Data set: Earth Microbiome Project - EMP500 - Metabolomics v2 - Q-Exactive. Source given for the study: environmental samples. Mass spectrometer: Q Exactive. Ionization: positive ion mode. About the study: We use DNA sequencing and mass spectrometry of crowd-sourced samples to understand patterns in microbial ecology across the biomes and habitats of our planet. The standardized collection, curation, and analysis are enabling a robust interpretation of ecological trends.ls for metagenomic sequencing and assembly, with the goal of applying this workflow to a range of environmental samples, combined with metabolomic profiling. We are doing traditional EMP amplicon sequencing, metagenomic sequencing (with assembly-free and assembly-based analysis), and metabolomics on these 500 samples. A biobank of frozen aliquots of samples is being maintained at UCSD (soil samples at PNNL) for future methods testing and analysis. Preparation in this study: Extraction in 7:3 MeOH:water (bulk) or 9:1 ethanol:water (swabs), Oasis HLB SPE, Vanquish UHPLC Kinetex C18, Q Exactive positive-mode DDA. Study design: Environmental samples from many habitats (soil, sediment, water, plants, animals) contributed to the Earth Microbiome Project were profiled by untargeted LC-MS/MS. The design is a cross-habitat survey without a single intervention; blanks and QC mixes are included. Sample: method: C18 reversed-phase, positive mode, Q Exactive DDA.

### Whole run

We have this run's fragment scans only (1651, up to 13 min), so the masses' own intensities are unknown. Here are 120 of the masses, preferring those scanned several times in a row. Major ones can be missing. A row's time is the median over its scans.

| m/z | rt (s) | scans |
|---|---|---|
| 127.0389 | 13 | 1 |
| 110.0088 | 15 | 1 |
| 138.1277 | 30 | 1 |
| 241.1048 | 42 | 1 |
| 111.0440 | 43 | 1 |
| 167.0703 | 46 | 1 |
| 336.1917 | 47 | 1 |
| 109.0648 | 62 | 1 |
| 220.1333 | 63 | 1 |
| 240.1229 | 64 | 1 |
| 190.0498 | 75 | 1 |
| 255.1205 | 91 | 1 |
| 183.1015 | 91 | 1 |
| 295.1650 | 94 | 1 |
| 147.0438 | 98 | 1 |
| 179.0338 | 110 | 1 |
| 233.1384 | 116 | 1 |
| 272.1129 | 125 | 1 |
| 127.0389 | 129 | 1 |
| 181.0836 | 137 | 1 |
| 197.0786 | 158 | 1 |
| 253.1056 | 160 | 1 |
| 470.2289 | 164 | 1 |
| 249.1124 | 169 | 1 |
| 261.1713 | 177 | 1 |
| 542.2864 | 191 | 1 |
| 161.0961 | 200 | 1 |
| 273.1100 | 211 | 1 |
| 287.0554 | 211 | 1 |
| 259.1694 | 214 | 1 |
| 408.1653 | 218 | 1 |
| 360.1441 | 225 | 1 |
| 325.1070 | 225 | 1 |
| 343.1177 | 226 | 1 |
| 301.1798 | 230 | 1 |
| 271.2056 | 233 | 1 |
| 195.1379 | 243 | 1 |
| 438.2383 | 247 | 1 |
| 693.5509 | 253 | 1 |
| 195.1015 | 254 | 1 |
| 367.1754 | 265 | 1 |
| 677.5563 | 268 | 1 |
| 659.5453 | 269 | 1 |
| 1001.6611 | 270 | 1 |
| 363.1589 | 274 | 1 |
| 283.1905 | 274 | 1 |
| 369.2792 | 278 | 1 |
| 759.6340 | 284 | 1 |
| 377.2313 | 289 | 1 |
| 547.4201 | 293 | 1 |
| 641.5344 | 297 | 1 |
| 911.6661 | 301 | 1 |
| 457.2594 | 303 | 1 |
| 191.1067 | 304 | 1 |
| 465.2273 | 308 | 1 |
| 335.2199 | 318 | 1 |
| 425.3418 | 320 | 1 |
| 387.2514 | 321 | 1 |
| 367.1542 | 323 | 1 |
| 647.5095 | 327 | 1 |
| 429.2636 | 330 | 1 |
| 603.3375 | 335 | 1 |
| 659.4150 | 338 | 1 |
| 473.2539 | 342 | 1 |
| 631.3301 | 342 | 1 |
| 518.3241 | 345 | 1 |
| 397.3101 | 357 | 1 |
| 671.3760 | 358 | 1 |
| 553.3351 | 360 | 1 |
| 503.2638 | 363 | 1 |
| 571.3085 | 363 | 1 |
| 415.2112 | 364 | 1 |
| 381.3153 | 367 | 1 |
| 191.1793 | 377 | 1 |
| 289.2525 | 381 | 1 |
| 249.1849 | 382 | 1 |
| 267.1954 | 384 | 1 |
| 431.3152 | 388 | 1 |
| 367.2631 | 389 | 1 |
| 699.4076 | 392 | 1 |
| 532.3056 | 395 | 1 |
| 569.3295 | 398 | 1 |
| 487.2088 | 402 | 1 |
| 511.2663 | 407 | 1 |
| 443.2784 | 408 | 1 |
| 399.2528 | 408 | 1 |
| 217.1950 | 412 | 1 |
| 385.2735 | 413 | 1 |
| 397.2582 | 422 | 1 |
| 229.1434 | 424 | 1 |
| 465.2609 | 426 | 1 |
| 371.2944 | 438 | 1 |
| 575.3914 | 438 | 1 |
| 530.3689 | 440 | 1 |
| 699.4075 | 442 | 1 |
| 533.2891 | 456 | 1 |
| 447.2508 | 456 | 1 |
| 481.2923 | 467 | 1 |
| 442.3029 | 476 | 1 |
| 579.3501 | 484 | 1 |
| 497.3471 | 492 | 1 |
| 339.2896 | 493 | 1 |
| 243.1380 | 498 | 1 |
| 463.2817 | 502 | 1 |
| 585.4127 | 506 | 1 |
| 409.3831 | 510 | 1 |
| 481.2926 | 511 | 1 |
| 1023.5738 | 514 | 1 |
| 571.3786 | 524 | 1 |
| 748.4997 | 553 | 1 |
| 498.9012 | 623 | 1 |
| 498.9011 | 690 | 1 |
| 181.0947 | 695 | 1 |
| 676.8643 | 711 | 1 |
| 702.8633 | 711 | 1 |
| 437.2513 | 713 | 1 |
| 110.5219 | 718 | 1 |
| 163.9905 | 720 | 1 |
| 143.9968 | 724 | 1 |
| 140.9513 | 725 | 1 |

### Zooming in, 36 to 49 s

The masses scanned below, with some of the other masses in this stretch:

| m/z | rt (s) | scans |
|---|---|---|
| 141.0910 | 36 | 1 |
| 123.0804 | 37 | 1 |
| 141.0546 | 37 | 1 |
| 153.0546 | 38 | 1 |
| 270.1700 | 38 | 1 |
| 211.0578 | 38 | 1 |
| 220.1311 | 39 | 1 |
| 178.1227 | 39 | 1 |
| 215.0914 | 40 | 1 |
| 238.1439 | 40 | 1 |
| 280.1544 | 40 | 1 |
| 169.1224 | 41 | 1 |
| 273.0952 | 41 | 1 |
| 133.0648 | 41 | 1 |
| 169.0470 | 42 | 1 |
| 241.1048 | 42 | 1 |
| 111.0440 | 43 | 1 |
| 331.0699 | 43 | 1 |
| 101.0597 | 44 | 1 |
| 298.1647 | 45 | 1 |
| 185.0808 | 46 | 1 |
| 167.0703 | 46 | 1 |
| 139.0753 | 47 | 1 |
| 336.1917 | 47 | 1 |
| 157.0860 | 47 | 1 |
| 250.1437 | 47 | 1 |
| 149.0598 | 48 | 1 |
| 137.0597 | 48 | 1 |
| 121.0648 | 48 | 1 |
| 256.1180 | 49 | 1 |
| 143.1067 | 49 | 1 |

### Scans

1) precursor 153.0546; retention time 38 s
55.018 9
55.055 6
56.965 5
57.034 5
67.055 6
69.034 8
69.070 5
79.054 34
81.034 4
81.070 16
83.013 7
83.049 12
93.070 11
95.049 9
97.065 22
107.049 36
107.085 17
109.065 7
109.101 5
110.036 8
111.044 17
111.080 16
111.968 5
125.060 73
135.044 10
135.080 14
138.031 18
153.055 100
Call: Likely formula C8H8O3 ([M+H]+, ion C8H9O3+). This scan alone may not settle the call. Estimated probability 0.89.
Chance of each structure for C8H8O3 [M+H]+: 6,8a-dihydro-4aH-pyrano[3,2-b]pyran-2-one, O=C1C=CC2OCC=CC2O1 5%; CC1OC1C=C1C=CC(=O)O1 (in silico) 5%; 5-[(E)-4-hydroxybut-2-enylidene]furan-2-one, O=C1C=CC(=CC=CCO)O1 3%; not listed 87%
Assigned peaks: 153.055 C8H9O3+ precursor; 138.031 C7H6O3+•; 135.044 C8H7O2+ (loss of H2O); 125.060 C7H9O2+ (loss of CO); 111.044 C6H7O2+ (loss of C2H2O); 110.036 C6H6O2+•; 109.065 C7H9O+ (loss of CO2); 107.049 C7H7O+ (loss of CH2O2); 97.065 C6H9O+ (loss of C2O2); 95.049 C6H7O+ (loss of C2H2O2); 83.049 C5H7O+ (loss of C3H2O2); 83.013 C4H3O2+ (loss of C4H6O); 81.070 C6H9+ (loss of C2O3); 81.034 C5H5O+ (loss of C3H4O2); 79.054 C6H7+ (loss of C2H2O3); 69.070 C5H9+ (loss of C3O3); 69.034 C4H5O+ (loss of C4H4O2); 67.055 C5H7+ (loss of C3H2O3); 57.034 C3H5O+ (loss of C5H4O2); 55.055 C4H7+ (loss of C4H2O3); 55.018 C3H3O+ (loss of C5H6O2)

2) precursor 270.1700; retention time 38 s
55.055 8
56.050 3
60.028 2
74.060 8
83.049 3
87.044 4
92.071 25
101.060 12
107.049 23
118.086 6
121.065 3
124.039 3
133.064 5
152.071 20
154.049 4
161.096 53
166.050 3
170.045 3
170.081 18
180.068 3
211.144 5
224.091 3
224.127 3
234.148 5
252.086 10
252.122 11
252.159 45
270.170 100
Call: Likely formula C14H23NO4 ([M+H]+, ion C14H24NO4+). Estimated probability 0.92.
Assigned peaks: 270.170 C14H24NO4+ precursor; 252.159 C14H22NO3+ (loss of H2O); 234.148 C14H20NO2+ (loss of 2 H2O); 170.081 C8H12NO3+; 170.045 C7H8NO4+; 161.096 C11H13O+; 154.049 C7H8NO3+; 152.071 C8H10NO2+; 133.064 C9H9O+; 124.039 C6H6NO2+; 121.065 C8H9O+; 118.086 C5H12NO2+; 107.049 C7H7O+; 101.060 C5H9O2+; 92.071 C3H10NO2+; 87.044 C4H7O2+; 83.049 C5H7O+; 74.060 C3H8NO+; 56.050 C3H6N+; 55.055 C4H7+

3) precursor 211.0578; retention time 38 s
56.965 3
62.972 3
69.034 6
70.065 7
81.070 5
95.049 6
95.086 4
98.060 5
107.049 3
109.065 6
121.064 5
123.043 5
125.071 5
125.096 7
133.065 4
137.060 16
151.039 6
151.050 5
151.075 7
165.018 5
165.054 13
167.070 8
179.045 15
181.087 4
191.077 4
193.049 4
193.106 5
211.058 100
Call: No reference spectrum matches. No confident formula. Low-mass fragments fit 121.064 C8H9O+, 109.065 C7H9O+, 95.049 C6H7O+, 81.070 C6H9+, 69.034 C4H5O+.

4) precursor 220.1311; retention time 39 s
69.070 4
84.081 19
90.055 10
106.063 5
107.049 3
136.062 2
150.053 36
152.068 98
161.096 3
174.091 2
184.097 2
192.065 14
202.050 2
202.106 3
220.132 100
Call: Likely formula C11H19NO2 ([M+Na]+, ion C11H19NNaO2+). Another ion of the same compound would help confirm this. Estimated probability 0.89.
Assigned peaks: 220.132 C11H19NNaO2+ precursor; 152.068 C6H11NNaO2+ (loss of C5H8); 150.053 C6H9NNaO2+ (loss of C5H10); 106.063 C5H9NNa+; 90.055 C3H8NO2+; 84.081 C5H10N+; 69.070 C5H9+

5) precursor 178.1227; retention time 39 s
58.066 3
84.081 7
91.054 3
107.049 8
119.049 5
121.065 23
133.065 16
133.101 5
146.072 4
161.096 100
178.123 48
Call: Composition C11H16NO+; not identified further. Estimated probability 1.00.
Assigned peaks: 178.123 C11H16NO+ precursor; 161.096 C11H13O+ (loss of NH3); 133.065 C9H9O+ (loss of C2H7N); 121.065 C8H9O+ (loss of C3H7N); 119.049 C8H7O+ (loss of C3H9N); 107.049 C7H7O+ (loss of C4H9N); 84.081 C5H10N+ (loss of C6H6O)

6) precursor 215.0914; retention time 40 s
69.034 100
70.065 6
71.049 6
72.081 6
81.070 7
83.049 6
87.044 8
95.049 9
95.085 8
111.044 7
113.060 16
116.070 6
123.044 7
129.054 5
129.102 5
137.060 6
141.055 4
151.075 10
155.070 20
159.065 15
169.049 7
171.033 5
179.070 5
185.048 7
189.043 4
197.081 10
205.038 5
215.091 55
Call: Composition C10H15O5+; not identified further. Estimated probability 0.99.
Assigned peaks: 215.091 C10H15O5+ precursor; 197.081 C10H13O4+ (loss of H2O); 179.070 C10H11O3+ (loss of 2 H2O); 169.049 C8H9O4+ (loss of C2H6O); 159.065 C7H11O4+ (loss of C3H4O); 155.070 C8H11O3+ (loss of C2H4O2); 151.075 C9H11O2+ (loss of CH2O2 + H2O); 141.055 C7H9O3+ (loss of C3H6O2); 137.060 C8H9O2+ (loss of C2H6O3); 129.054 C6H9O3+ (loss of C4H6O2); 123.044 C7H7O2+ (loss of C3H8O3); 113.060 C6H9O2+; 111.044 C6H7O2+; 95.085 C7H11+; 95.049 C6H7O+; 87.044 C4H7O2+; 83.049 C5H7O+; 81.070 C6H9+; 71.049 C4H7O+; 69.034 C4H5O+

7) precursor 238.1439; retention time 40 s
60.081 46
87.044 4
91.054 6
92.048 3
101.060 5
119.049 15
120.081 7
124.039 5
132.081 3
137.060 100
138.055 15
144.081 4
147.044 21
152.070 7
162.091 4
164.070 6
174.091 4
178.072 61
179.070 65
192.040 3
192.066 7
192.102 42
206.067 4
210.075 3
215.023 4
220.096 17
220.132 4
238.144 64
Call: Composition C13H20NO3+; not identified further. Estimated probability 0.92.
Assigned peaks: 238.144 C13H20NO3+ precursor; 192.102 C11H14NO2+ (loss of C2H6O); 179.070 C10H11O3+ (loss of C3H9N); 174.091 C11H12NO+; 164.070 C9H10NO2+ (loss of C4H10O); 152.070 C8H10NO2+ (loss of C5H10O); 138.055 C7H8NO2+; 137.060 C8H9O2+; 124.039 C6H6NO2+; 120.081 C8H10N+; 119.049 C8H7O+; 101.060 C5H9O2+; 91.054 C7H7+; 87.044 C4H7O2+; 60.081 C3H10N+

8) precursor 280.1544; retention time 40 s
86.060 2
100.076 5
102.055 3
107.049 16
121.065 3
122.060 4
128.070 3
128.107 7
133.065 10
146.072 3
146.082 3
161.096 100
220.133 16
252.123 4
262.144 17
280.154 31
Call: Composition C15H22NO4+; not identified further. Estimated probability 1.00.
Assigned peaks: 280.154 C15H22NO4+ precursor; 262.144 C15H20NO3+ (loss of H2O); 252.123 C13H18NO4+ (loss of C2H4); 220.133 C13H18NO2+ (loss of C2H4O2); 161.096 C11H13O+; 133.065 C9H9O+; 128.107 C7H14NO+; 122.060 C7H8NO+; 107.049 C7H7O+; 100.076 C5H10NO+

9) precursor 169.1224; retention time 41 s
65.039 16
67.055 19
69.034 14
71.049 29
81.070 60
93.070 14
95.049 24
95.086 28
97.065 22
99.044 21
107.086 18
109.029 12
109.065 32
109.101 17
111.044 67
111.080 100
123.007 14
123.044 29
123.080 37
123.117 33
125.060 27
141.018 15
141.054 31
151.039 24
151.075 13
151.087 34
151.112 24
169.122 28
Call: Composition C10H17O2+; not identified further. Estimated probability 1.00.
Assigned peaks: 169.122 C10H17O2+ precursor; 151.112 C10H15O+ (loss of H2O); 125.060 C7H9O2+ (loss of C3H8); 123.117 C9H15+ (loss of CH2O2); 123.080 C8H11O+ (loss of C2H6O); 111.080 C7H11O+ (loss of C3H6O); 111.044 C6H7O2+ (loss of C4H10); 109.101 C8H13+ (loss of C2H4O2); 109.065 C7H9O+ (loss of C3H8O); 107.086 C8H11+ (loss of C2H6O2); 99.044 C5H7O2+ (loss of C5H10); 97.065 C6H9O+ (loss of C4H8O); 95.086 C7H11+ (loss of C3H6O2); 95.049 C6H7O+ (loss of C4H10O); 93.070 C7H9+ (loss of C3H8O2); 81.070 C6H9+ (loss of C4H8O2); 71.049 C4H7O+ (loss of C6H10O); 69.034 C4H5O+; 67.055 C5H7+; 65.039 C5H5+

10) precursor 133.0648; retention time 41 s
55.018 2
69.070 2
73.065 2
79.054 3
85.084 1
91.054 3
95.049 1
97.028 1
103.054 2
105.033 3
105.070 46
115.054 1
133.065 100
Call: Composition C9H9O+; not identified further. Estimated probability 1.00.
Assigned peaks: 133.065 C9H9O+ precursor; 105.070 C8H9+ (loss of CO); 105.033 C7H5O+ (loss of C2H4); 103.054 C8H7+ (loss of CH2O); 91.054 C7H7+ (loss of C2H2O); 79.054 C6H7+ (loss of C3H2O)

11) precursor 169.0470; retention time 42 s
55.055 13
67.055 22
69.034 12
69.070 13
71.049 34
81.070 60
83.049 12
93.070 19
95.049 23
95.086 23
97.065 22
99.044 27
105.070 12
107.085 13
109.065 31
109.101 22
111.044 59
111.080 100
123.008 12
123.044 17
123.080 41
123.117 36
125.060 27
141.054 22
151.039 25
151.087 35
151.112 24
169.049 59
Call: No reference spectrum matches. No confident formula. Low-mass fragments fit 99.044 C5H7O2+, 97.065 C6H9O+, 83.049 C5H7O+, 71.049 C4H7O+, 69.070 C5H9+, 69.034 C4H5O+, 67.055 C5H7+, 55.055 C4H7+.

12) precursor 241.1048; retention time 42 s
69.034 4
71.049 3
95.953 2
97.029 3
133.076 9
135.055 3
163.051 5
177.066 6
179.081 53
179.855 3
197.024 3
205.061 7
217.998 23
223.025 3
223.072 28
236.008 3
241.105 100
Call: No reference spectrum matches. No confident formula. Low-mass fragments fit 133.076 C8H9N2+, 71.049 C4H7O+, 69.034 C4H5O+.

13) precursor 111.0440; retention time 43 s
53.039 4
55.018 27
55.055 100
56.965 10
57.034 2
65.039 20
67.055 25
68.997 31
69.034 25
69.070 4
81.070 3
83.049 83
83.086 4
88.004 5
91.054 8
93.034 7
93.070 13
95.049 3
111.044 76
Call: Composition C6H7O2+; not identified further. Estimated probability 1.00.
Assigned peaks: 111.044 C6H7O2+ precursor; 93.034 C6H5O+ (loss of H2O); 83.049 C5H7O+ (loss of CO); 69.034 C4H5O+ (loss of C2H2O); 68.997 C3HO2+ (loss of C3H6); 67.055 C5H7+ (loss of CO2); 65.039 C5H5+ (loss of CH2O2); 55.055 C4H7+ (loss of C2O2); 55.018 C3H3O+ (loss of C3H4O); 53.039 C4H5+ (loss of C2H2O2)

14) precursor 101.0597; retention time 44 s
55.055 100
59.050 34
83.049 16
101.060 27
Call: Likely formula C5H8O2 ([M+H]+, ion C5H9O2+). Estimated probability 0.96. Class: Lactones.
Chance of each structure for C5H8O2 [M+H]+: 5-valerolactone, O=C1CCCCO1 12%; pent-2-enoic acid, CCC=CC(=O)O 9%; 4-ethyloxetan-2-one, CCC1CC(=O)O1 5%; not listed 74%
Assigned peaks: 101.060 C5H9O2+ precursor; 83.049 C5H7O+ (loss of H2O); 59.050 C3H7O+ (loss of C2H2O); 55.055 C4H7+ (loss of CH2O2)

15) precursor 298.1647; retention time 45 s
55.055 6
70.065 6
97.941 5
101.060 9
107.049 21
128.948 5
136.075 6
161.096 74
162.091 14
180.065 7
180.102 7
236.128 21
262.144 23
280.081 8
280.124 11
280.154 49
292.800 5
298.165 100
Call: Likely formula C15H23NO5 ([M+H]+, ion C15H24NO5+). Estimated probability 0.94.
Assigned peaks: 298.165 C15H24NO5+ precursor; 280.154 C15H22NO4+ (loss of H2O); 262.144 C15H20NO3+ (loss of 2 H2O); 236.128 C13H18NO3+ (loss of C2H6O2); 180.102 C10H14NO2+; 180.065 C9H10NO3+; 162.091 C10H12NO+; 161.096 C11H13O+; 136.075 C8H10NO+; 107.049 C7H7O+; 101.060 C5H9O2+; 70.065 C4H8N+; 55.055 C4H7+

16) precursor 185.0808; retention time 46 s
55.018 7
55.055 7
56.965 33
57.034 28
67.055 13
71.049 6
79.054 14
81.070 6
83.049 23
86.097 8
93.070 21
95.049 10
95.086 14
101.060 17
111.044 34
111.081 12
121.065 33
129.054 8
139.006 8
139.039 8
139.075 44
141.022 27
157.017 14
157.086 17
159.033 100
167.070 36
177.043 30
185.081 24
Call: Likely formula C9H12O4 ([M+H]+, ion C9H13O4+). Estimated probability 0.79.
Chance of each structure for C9H12O4 [M+H]+: Asperochrin C, CC(=O)CC1=CC(O)C(C)OC1=O 14%; Asperochrin B, CC1C=C(CC(=O)C(C)O)C(=O)O1 10%; Asperlactone, CC(O)C1C=C(C2OC2C)C(=O)O1 10%; not listed 66%
Assigned peaks: 185.081 C9H13O4+ precursor; 167.070 C9H11O3+ (loss of H2O); 157.086 C8H13O3+ (loss of CO); 139.075 C8H11O2+ (loss of CH2O2); 139.039 C7H7O3+ (loss of C2H6O); 129.054 C6H9O3+ (loss of C3H4O); 121.065 C8H9O+ (loss of CH2O2 + H2O); 111.081 C7H11O+ (loss of C2H2O3); 111.044 C6H7O2+ (loss of C3H6O2); 101.060 C5H9O2+ (loss of C4H4O2); 95.086 C7H11+ (loss of C2H2O4); 95.049 C6H7O+ (loss of C3H6O3); 93.070 C7H9+ (loss of C2H4O4); 83.049 C5H7O+; 81.070 C6H9+; 79.054 C6H7+; 71.049 C4H7O+; 67.055 C5H7+; 57.034 C3H5O+; 55.055 C4H7+; 55.018 C3H3O+

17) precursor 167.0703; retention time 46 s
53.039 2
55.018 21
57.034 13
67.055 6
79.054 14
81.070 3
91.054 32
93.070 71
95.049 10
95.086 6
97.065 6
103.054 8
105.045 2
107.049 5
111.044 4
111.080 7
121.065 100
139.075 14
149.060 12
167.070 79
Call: Appears at about the same time as scan 16, and together they fit one molecule, C9H12O4, as [M+H]+ there and [M+H-H2O]+ here. The ion is then C9H11O3+.
Assigned peaks: 167.070 C9H11O3+ precursor; 149.060 C9H9O2+ (loss of H2O); 139.075 C8H11O2+ (loss of CO); 121.065 C8H9O+ (loss of CH2O2); 111.080 C7H11O+ (loss of C2O2); 111.044 C6H7O2+ (loss of C3H4O); 107.049 C7H7O+ (loss of C2H4O2); 103.054 C8H7+ (loss of CH2O2 + H2O); 97.065 C6H9O+ (loss of C3H2O2); 95.086 C7H11+ (loss of C2O3); 95.049 C6H7O+ (loss of C3H4O2); 93.070 C7H9+ (loss of C2H2O3); 91.054 C7H7+ (loss of C2H4O3); 79.054 C6H7+ (loss of C3H4O3); 67.055 C5H7+; 57.034 C3H5O+; 55.018 C3H3O+

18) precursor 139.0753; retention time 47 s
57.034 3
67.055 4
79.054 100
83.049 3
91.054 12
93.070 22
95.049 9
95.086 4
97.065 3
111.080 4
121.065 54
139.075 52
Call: Composition C8H11O2+; not identified further. Estimated probability 1.00.
Assigned peaks: 139.075 C8H11O2+ precursor; 121.065 C8H9O+ (loss of H2O); 111.080 C7H11O+ (loss of CO); 95.086 C7H11+ (loss of CO2); 95.049 C6H7O+ (loss of C2H4O); 93.070 C7H9+ (loss of CH2O2); 91.054 C7H7+ (loss of CH4O2); 79.054 C6H7+ (loss of C2H4O2); 67.055 C5H7+ (loss of C3H4O2)

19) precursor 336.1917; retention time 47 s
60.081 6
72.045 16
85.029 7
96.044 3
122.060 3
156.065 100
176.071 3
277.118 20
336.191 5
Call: Level 4: C17H25N3O4 | [M+H]+.
Assigned peaks: 336.191 C17H26N3O4+ precursor; 277.118 C14H17N2O4+ (loss of C3H9N); 156.065 C7H10NO3+; 85.029 C4H5O2+; 72.045 C3H6NO+; 60.081 C3H10N+

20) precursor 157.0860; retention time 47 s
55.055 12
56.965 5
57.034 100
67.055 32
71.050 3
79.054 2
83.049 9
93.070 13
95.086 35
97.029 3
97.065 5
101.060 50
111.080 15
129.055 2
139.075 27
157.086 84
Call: Composition C8H13O3+; not identified further. Estimated probability 0.99.
Assigned peaks: 157.086 C8H13O3+ precursor; 139.075 C8H11O2+ (loss of H2O); 111.080 C7H11O+ (loss of CH2O2); 101.060 C5H9O2+ (loss of C3H4O); 97.065 C6H9O+ (loss of C2H4O2); 95.086 C7H11+ (loss of CH2O3); 93.070 C7H9+ (loss of CH2O2 + H2O); 83.049 C5H7O+ (loss of C3H6O2); 67.055 C5H7+ (loss of C3H6O3); 57.034 C3H5O+; 55.055 C4H7+

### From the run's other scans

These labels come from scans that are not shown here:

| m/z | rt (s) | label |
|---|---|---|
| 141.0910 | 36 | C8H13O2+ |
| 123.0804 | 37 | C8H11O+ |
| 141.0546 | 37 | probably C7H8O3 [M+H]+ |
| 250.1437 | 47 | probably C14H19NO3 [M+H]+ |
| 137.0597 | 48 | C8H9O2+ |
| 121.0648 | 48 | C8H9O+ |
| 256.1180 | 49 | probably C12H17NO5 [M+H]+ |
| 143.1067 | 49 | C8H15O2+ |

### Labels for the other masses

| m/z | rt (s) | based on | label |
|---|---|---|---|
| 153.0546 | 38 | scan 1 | probably C8H8O3 [M+H]+ |
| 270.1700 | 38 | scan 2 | probably C14H23NO4 [M+H]+ |
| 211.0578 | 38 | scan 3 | unlabelled |
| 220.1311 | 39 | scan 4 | probably C11H19NO2 [M+Na]+ |
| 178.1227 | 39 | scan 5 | C11H16NO+ |
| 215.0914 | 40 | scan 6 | C10H15O5+ |
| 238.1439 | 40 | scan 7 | C13H20NO3+ |
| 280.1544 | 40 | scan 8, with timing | probably [M+H-H2O]+ of the molecule that gives 298.1647 (C15H23NO5) |
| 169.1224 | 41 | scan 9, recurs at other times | C10H17O2+ (perhaps background, or a peak's tail) |
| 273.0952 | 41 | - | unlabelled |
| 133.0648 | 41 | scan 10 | C9H9O+ |
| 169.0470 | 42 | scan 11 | unlabelled |
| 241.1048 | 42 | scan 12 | unlabelled |
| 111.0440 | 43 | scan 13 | C6H7O2+ |
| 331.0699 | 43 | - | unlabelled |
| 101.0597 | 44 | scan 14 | probably C5H8O2 [M+H]+ |
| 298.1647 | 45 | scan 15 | probably C15H23NO5 [M+H]+ |
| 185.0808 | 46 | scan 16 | probably C9H12O4 [M+H]+ |
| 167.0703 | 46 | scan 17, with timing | probably [M+H-H2O]+ of the molecule that gives 185.0808 (C9H12O4) |
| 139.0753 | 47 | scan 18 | C8H11O2+ |
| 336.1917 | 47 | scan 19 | probably C17H25N3O4 [M+H]+ |
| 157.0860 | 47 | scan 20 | C8H13O3+ |
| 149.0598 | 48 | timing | probably [M+H-2H2O]+ of the molecule that gives 185.0808 (C9H12O4) |

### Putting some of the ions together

- At 45 s, 2 masses probably come from one molecule, C15H23NO5: 298.1647 [M+H]+ and 280.1544 [M+H-H2O]+.
- At 46 s, 3 masses probably come from one molecule, C9H12O4: 185.0808 [M+H]+, 167.0703 [M+H-H2O]+ and 149.0598 [M+H-2H2O]+.